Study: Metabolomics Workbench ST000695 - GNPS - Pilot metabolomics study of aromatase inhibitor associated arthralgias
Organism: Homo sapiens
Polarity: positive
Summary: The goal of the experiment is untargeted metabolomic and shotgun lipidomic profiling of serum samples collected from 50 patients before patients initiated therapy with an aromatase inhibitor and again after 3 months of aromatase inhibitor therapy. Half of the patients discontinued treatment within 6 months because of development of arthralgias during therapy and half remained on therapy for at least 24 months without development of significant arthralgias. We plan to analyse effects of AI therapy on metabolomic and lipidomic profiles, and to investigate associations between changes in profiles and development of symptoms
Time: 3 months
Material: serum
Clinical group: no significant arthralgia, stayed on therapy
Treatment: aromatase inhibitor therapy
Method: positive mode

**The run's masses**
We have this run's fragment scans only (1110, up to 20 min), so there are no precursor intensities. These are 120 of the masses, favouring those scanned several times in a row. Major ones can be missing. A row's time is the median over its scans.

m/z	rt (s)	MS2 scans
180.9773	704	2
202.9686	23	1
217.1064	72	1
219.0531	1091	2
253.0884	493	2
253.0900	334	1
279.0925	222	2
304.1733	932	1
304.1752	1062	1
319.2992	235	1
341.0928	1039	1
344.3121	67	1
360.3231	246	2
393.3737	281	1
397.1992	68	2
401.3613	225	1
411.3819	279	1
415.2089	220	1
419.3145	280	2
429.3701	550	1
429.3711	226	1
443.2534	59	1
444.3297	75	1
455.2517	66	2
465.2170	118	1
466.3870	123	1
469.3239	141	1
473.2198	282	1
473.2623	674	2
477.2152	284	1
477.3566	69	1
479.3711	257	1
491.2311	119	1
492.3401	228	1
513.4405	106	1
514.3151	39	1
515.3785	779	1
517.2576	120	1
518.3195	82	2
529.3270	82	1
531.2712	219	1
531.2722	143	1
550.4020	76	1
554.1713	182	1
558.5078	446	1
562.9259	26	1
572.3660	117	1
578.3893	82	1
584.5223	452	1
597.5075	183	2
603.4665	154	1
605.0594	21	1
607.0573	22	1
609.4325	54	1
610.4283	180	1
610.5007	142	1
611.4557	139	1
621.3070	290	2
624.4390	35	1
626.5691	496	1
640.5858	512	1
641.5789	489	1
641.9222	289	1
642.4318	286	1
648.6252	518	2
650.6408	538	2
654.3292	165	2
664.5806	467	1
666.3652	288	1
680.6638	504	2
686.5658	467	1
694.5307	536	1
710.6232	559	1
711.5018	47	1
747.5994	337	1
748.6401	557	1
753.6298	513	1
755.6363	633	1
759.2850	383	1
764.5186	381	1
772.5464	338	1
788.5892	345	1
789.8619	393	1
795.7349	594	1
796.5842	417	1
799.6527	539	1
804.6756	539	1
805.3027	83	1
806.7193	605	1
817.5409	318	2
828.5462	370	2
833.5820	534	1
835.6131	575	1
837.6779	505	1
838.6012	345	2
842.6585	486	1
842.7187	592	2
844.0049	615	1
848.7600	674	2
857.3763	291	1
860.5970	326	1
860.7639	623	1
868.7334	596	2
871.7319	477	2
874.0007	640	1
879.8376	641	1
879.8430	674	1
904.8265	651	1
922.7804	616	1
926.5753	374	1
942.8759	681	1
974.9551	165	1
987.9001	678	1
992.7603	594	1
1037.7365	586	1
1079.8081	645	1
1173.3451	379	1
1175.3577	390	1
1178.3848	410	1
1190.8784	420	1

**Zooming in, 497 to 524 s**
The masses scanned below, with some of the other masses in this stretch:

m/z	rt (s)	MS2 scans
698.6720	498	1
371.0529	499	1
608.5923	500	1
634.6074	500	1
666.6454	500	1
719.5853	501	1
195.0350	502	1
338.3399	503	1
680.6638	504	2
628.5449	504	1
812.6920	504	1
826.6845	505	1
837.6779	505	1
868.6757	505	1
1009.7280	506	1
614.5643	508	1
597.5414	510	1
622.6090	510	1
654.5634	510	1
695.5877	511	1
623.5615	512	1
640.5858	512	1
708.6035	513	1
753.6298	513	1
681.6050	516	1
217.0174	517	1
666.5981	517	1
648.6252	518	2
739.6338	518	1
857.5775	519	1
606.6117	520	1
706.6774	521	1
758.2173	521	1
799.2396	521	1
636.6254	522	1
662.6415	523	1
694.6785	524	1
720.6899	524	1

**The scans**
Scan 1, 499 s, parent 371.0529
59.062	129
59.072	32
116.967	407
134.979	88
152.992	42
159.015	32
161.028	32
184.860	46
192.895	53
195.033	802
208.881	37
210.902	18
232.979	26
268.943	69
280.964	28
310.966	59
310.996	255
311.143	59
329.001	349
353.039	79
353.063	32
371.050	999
Reads as metal adduct ion.

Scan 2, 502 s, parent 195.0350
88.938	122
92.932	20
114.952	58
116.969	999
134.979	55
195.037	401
Reads as inorganic or metal-containing ion.

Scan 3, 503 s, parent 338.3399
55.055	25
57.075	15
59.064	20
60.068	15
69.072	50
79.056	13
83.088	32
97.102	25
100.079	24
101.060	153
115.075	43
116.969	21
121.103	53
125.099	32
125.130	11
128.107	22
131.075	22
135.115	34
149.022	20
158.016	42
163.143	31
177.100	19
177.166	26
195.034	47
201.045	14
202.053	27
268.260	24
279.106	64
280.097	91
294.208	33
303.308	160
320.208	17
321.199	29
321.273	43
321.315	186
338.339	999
Neutral losses: NH3 to 321.315. Small ions: 97.102 C7H13+, 55.055 C4H7+. No confident formula. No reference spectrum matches.

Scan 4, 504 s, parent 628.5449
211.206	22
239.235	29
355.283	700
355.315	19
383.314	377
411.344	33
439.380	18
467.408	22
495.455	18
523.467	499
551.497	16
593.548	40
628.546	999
[M+NH4]+ of TG 34:0, C37H70O6 (rule-based lipid annotation).
Fragment ions: 628.546: C37H74NO6+ (precursor) | 383.314: C23H43O4+ | 355.283: C21H39O4+

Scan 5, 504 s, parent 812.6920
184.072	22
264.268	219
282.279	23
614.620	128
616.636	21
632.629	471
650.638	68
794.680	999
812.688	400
Ion formula C48H94NO8+; adduct and structure open.

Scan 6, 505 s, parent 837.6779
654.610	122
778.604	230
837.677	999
Likely the lipid SM 42:1;O2 (C47H95N2O6P, [M+Na]+).
Fragment ions: 837.677: C47H95N2NaO6P+ (precursor) | 778.604: C44H86NNaO6P+ (loss of C3H9N)

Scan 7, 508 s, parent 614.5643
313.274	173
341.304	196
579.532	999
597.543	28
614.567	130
Ion formula probably C37H76NO5+.
Fragment ions: 614.567: C37H76NO5+ (precursor) | 579.532: C37H71O4+ (loss of H2O + NH3) | 341.304: C21H41O3+ | 313.274: C19H37O3+

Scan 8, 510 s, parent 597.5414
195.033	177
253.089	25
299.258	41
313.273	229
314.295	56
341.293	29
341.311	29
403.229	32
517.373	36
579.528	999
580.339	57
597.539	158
Ion formula C37H73O5+; adduct and structure open. Another ion of the same compound would help confirm this.

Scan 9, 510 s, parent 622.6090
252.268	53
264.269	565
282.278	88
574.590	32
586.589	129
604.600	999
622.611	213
ceramide; Cer 18:1;O2/22:0; C40H79NO3; [M+H]+.
Fragment ions: 622.611: C40H80NO3+ (precursor) | 604.600: C40H78NO2+ (loss of H2O) | 586.589: C40H76NO+ (loss of 2 H2O) | 282.278: C18H36NO+ | 264.269: C18H34N+ | 252.268: C17H34N+

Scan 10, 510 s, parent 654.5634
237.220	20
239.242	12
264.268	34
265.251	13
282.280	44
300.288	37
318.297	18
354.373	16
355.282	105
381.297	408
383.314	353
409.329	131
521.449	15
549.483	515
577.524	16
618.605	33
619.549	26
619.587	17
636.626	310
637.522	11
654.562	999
Ion formula C39H76NO6+; adduct and structure open. This scan alone may not settle the call.

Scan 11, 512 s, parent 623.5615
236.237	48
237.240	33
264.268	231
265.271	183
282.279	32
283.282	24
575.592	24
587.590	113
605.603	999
Ion formula probably C39H75O5+. Some main peaks are unassigned, so the spectrum may be mixed.

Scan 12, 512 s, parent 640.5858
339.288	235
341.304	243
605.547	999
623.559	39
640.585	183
Ion C39H78NO5+, likely [M+NH4]+ of C39H74O5; structure open.
Fragment ions: 640.585: C39H78NO5+ (precursor) | 605.547: C39H73O4+ (loss of H2O + NH3) | 341.304: C21H41O3+ | 339.288: C21H39O3+

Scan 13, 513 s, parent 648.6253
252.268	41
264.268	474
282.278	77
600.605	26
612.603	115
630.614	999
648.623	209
Cer 18:1;O2/24:1, C42H81NO3, [M+H]+; ceramide by its class-specific fragments.
Fragment ions: 648.623: C42H82NO3+ (precursor) | 282.278: C18H36NO+ | 264.268: C18H34N+ | 252.268: C17H34N+

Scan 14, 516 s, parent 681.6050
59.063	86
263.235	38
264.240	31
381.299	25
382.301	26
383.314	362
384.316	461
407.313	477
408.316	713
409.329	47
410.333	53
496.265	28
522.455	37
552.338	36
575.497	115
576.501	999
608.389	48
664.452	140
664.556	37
Ion formula probably C41H81N2O5+. This scan alone may not settle the call.

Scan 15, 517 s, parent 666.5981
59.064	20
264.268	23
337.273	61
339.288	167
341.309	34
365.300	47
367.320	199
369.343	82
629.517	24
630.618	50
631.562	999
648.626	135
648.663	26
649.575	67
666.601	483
Ion C41H80NO5+, likely [M+NH4]+ of C41H76O5; structure open.
Fragment ions: 666.601: C41H80NO5+ (precursor) | 649.575: C41H77O5+ (loss of NH3) | 631.562: C41H75O4+ (loss of H2O + NH3) | 367.320: C23H43O3+ | 339.288: C21H39O3+ | 337.273: C21H37O3+

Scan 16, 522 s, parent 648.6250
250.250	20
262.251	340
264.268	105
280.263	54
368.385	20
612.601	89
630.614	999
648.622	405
Ion formula C42H82NO3+; adduct and structure open. This scan alone may not settle the call.

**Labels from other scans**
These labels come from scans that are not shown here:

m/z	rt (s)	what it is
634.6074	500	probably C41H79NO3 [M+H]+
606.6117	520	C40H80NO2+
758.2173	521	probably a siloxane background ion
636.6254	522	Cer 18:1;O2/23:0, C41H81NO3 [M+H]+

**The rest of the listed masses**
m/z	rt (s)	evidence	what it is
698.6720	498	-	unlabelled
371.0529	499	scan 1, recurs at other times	probably a metal adduct ion (perhaps background, or a peak's tail)
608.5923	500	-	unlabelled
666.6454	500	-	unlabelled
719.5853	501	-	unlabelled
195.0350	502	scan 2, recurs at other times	probably an inorganic or metal-containing ion (perhaps background, or a peak's tail)
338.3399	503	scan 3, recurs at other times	unlabelled (perhaps background, or a peak's tail)
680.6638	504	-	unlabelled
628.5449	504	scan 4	TG 34:0, C37H70O6 [M+NH4]+
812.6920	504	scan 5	probably C48H94NO8+
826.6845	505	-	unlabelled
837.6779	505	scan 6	likely SM 42:1;O2, C47H95N2O6P [M+Na]+
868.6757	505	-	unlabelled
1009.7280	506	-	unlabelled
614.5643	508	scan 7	tentatively C37H76NO5+
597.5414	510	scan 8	probably C37H73O5+
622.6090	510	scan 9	Cer 18:1;O2/22:0, C40H79NO3 [M+H]+
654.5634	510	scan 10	probably C39H76NO6+
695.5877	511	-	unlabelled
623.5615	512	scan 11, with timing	probably [M+H]+ of the molecule that gives 640.5858 (C39H74O5)
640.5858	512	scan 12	probably C39H74O5 [M+NH4]+
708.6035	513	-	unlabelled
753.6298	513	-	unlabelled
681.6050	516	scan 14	tentatively C41H81N2O5+
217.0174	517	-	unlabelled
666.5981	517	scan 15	probably C41H76O5 [M+NH4]+
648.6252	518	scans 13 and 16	Cer 18:1;O2/24:1, C42H81NO3 [M+H]+
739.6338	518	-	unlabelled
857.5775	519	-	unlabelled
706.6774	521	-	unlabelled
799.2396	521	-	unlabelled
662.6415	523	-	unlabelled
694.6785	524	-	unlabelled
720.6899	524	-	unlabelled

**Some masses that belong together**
- At 512 s, 2 masses probably come from one molecule, C39H74O5: 640.5858 [M+NH4]+ and 623.5615 [M+H]+.